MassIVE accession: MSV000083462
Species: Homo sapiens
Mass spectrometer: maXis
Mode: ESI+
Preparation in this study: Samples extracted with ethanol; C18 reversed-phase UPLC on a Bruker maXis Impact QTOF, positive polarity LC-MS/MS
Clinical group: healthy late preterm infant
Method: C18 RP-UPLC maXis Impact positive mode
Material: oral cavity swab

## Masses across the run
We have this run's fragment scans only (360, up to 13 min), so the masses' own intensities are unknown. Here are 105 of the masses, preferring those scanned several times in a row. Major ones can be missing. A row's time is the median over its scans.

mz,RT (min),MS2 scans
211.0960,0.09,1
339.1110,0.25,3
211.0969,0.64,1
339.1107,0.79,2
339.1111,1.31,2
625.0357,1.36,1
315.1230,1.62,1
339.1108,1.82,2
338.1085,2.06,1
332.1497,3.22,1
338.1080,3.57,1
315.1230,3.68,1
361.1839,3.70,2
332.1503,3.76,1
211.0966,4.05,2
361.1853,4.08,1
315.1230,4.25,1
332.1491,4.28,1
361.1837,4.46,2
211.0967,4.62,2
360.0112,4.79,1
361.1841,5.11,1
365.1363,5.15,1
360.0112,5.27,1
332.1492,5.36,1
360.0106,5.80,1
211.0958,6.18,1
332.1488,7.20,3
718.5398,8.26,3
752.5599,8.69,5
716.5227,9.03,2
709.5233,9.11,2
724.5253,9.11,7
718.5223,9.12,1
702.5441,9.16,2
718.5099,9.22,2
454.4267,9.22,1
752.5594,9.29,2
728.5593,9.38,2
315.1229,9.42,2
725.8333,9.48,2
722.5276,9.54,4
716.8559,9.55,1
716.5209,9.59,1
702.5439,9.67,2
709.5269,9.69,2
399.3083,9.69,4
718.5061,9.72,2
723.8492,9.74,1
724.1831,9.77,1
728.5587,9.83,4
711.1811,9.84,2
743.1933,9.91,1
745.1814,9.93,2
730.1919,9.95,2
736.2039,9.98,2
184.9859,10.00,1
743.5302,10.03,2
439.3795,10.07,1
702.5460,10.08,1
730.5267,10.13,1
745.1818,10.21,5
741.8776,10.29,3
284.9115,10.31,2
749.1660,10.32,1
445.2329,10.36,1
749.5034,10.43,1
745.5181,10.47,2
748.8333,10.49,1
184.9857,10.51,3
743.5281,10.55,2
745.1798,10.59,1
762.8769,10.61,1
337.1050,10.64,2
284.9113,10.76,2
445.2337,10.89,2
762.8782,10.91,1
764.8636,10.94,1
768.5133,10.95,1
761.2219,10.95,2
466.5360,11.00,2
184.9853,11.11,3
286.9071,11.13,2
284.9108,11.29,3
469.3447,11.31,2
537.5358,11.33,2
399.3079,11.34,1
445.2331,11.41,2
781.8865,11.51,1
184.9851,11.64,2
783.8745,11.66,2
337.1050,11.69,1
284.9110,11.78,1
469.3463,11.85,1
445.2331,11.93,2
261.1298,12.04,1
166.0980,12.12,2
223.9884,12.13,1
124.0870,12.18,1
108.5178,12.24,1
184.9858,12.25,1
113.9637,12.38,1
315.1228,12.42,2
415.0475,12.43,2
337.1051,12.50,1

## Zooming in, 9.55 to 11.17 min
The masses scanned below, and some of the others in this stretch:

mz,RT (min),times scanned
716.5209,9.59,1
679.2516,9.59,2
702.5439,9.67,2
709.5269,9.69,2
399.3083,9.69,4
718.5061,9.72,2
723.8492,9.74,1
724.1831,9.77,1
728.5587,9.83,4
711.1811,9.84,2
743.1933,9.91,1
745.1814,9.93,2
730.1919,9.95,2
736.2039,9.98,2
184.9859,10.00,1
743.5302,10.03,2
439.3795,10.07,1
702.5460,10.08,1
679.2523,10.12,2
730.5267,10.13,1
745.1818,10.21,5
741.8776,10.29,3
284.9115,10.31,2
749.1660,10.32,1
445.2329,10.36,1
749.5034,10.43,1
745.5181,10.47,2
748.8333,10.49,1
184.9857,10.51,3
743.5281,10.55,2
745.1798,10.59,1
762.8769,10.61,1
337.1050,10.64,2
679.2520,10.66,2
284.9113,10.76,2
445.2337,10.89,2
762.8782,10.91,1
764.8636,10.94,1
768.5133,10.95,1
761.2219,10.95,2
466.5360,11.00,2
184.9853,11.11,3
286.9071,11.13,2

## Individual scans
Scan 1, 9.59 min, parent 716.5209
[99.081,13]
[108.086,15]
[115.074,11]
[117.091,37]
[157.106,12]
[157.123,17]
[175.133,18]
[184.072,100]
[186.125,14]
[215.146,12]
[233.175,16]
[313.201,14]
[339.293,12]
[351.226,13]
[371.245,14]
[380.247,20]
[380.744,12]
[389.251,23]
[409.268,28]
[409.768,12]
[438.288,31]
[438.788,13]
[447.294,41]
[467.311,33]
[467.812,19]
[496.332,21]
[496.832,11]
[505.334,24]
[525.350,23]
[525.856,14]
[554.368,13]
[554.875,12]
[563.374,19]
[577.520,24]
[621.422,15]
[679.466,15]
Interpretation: Ion formula probably C39H75NO8P+. (p = 0.58).
Annotated peaks:
621.422: C36H62O6P+
577.520: C37H69O4+ (loss of C2H6NO4P)
563.374: C29H56O8P+ (loss of C10H19N)
525.350: C26H54O8P+ (loss of C13H21N)
505.334: C26H50O7P+
467.311: C23H48O7P+
313.201: C17H29O5+
233.175: C12H25O4+
215.146: C15H19O+
184.072: C5H15NO4P+
175.133: C9H19O3+
157.123: C9H17O2+
117.091: C6H13O2+
115.074: C6H11O2+
99.081: C6H11O+

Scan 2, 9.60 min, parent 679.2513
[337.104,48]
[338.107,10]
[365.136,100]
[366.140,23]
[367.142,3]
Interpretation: Ranked ion formulas (unconfirmed): C40H39O10+, score 0.14. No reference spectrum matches.

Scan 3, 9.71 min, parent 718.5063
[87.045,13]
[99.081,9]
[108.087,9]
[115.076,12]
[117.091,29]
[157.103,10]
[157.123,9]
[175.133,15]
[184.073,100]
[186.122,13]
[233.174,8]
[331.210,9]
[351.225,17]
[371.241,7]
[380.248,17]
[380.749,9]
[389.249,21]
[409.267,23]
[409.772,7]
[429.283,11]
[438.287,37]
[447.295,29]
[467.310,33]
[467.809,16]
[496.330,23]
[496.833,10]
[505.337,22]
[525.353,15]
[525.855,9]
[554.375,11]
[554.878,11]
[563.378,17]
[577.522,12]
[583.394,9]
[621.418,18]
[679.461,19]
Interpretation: Small ions: 87.045 C4H7O2+. Ranked ion formulas (unconfirmed): C38H73NO9P+, score 0.18. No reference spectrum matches.

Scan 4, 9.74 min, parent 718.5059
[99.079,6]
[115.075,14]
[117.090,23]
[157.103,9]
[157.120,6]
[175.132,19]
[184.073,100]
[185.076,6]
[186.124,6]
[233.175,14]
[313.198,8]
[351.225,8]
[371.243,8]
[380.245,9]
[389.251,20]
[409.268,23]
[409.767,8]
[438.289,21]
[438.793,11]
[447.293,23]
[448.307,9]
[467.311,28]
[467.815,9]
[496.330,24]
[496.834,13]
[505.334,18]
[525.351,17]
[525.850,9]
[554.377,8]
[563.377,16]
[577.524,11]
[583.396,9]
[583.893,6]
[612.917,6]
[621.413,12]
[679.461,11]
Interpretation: Ranked ion formulas (unconfirmed): C38H73NO9P+, score 0.09. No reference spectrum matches.

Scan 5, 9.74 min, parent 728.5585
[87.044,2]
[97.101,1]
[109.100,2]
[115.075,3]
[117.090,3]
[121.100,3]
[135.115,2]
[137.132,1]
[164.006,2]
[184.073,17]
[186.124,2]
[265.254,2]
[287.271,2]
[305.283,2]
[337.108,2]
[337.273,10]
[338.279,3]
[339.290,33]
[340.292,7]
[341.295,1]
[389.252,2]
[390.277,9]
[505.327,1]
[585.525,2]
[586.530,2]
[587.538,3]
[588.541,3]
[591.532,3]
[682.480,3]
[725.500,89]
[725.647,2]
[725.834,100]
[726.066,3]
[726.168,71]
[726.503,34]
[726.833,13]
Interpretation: Ion formula probably C41H79NO7P+. Much of the strong signal is not assigned to this ion.

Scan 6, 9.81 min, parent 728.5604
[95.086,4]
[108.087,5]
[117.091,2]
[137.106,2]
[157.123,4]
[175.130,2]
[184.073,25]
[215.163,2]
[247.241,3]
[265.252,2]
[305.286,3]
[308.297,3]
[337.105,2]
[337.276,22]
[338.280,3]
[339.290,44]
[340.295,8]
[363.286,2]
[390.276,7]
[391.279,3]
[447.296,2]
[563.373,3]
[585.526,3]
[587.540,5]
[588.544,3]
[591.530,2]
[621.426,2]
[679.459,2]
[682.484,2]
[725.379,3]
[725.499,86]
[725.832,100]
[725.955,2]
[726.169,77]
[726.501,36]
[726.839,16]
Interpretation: Ion formula probably C41H79NO7P+. Much of the strong signal is not assigned to this ion.

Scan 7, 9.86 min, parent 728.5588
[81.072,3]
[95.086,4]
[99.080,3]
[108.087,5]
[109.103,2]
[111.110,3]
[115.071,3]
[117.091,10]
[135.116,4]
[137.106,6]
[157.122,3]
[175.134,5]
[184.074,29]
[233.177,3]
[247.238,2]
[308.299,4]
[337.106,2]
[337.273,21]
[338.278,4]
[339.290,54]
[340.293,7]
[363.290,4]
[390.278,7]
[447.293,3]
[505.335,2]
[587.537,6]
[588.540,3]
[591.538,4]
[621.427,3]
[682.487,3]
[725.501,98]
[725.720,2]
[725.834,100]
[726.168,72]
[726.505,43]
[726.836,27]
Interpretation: Ion formula probably C41H79NO7P+. Much of the strong signal is not assigned to this ion.

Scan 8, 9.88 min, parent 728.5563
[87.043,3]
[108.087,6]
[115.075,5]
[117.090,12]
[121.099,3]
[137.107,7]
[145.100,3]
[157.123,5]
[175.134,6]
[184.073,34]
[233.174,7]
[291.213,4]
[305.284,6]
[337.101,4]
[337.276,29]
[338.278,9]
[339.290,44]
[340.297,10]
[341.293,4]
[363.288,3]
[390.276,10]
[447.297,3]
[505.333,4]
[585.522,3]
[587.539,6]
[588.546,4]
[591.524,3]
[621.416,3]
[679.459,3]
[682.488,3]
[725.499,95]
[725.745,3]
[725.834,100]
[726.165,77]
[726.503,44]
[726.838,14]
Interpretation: Ion formula probably C41H79NO7P+. Much of the strong signal is not assigned to this ion.

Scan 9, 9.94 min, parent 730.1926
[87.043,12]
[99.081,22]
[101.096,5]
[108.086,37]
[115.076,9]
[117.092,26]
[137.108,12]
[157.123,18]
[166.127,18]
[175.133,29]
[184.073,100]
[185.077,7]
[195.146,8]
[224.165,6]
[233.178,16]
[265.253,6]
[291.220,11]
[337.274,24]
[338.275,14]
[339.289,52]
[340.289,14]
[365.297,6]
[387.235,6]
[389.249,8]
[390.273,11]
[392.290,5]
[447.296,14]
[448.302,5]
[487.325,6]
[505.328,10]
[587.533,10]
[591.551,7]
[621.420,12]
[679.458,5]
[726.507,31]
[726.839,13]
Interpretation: Small ions: 137.108 C8H13N2+, 87.043 C4H7O2+. No formula scored well. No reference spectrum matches.

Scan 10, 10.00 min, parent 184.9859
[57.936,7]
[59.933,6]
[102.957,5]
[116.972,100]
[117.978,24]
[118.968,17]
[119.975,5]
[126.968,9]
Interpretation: Likely inorganic or metal-containing ion. (p = 0.80)

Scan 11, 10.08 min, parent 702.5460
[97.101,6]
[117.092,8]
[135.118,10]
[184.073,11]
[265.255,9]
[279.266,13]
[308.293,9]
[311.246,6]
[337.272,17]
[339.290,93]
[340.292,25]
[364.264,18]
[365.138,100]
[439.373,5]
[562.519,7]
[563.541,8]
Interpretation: Composition C39H77NO7P+; not identified further. (p = 0.98).
Annotated peaks:
563.541: C37H71O3+ (loss of C2H6NO4P)
562.519: C36H68NO3+ (loss of C3H9O4P)
339.290: C21H39O3+
337.272: C21H37O3+
308.293: C20H38NO+
279.266: C19H35O+
265.255: C18H33O+
184.073: C5H15NO4P+
135.118: C10H15+
117.092: C6H13O2+
97.101: C7H13+

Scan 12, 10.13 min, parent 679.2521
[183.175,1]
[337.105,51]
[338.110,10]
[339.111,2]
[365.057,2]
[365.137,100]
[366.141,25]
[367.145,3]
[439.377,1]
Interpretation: Ranked ion formulas (unconfirmed): C40H39O10+, score 0.15. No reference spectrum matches.

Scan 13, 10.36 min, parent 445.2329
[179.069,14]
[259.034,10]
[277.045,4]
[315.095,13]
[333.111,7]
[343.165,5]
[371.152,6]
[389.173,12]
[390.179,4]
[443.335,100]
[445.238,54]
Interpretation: Ion formula probably C20H39NaO7P+.

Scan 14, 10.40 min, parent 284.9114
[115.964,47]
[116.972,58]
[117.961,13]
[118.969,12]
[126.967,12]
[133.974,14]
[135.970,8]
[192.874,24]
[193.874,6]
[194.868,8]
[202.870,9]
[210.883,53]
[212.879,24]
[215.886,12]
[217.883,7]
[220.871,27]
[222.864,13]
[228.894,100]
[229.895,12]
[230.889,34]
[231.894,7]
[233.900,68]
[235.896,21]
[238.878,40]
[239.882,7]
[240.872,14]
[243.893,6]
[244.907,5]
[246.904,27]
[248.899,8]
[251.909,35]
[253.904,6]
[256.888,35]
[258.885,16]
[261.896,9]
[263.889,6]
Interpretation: Likely inorganic or metal-containing ion. (p = 0.80)

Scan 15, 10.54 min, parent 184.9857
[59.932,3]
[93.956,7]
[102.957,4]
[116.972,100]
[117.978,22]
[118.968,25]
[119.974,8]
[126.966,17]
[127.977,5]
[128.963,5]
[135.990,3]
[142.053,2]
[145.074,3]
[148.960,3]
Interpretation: Likely inorganic or metal-containing ion. (p = 0.80)

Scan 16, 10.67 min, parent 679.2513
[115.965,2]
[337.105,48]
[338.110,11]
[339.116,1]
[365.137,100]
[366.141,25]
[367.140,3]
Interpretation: Ranked ion formulas (unconfirmed): C40H39O10+, score 0.14. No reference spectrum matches.

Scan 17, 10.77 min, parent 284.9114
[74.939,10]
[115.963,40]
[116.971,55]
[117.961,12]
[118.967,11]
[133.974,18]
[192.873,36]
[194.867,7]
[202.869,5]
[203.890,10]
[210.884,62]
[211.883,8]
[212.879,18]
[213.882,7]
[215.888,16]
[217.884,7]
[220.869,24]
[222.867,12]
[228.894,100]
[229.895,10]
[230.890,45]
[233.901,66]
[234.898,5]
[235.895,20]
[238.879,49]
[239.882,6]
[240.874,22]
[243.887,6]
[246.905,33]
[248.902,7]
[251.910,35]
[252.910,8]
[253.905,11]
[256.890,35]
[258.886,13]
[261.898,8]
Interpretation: Likely inorganic or metal-containing ion. (p = 0.80)

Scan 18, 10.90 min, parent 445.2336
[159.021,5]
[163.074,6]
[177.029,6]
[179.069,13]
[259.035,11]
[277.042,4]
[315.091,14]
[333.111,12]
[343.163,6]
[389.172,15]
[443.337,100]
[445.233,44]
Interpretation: Ion formula probably C20H39NaO7P+.

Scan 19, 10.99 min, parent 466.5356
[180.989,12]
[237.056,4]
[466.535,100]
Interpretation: Ion formula probably C32H68N+.

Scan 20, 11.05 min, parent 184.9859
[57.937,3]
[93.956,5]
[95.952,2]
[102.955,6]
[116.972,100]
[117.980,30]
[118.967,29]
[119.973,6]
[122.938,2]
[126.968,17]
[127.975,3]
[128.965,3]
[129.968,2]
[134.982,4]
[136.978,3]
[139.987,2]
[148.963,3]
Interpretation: Likely inorganic or metal-containing ion. (p = 0.80)

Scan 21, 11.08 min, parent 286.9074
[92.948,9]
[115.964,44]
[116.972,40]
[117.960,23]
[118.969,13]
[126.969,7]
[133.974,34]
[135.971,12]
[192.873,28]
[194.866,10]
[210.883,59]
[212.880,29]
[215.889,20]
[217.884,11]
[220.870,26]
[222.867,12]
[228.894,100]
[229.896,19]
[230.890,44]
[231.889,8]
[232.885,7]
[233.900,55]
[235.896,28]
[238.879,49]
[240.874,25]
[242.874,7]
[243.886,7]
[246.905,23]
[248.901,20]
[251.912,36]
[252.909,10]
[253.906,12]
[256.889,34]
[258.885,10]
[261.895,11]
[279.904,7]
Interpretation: Likely inorganic or metal-containing ion. (p = 0.80)

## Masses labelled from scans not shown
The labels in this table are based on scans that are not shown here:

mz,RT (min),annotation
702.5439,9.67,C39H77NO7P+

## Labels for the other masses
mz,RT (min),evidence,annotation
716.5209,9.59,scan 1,tentatively C39H75NO8P+
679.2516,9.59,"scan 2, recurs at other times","not assigned (perhaps background, or a peak's tail)"
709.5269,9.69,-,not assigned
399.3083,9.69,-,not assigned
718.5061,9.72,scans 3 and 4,not assigned
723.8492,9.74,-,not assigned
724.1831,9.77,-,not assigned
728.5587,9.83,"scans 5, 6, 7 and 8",tentatively C41H79NO7P+ (the spectrum may be mixed)
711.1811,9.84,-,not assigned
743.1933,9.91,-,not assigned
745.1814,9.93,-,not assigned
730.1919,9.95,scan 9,not assigned
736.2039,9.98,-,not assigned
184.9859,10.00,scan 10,probably an inorganic or metal-containing ion
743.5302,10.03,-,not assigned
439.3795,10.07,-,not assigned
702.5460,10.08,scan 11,C39H77NO7P+
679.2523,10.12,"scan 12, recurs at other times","not assigned (perhaps background, or a peak's tail)"
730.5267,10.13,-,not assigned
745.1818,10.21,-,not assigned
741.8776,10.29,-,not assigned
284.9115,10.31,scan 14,probably an inorganic or metal-containing ion
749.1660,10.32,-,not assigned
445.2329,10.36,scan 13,tentatively C20H39NaO7P+
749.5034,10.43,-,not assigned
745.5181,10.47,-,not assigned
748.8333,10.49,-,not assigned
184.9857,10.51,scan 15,probably an inorganic or metal-containing ion
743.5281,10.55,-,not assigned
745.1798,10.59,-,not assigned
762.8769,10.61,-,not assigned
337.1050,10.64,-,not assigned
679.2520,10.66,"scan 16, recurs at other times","not assigned (perhaps background, or a peak's tail)"
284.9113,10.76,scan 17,probably an inorganic or metal-containing ion
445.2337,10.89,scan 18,tentatively C20H39NaO7P+
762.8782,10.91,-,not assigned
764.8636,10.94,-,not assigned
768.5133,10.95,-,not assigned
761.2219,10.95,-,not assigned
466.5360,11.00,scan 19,tentatively C32H68N+
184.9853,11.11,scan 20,probably an inorganic or metal-containing ion
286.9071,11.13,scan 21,probably an inorganic or metal-containing ion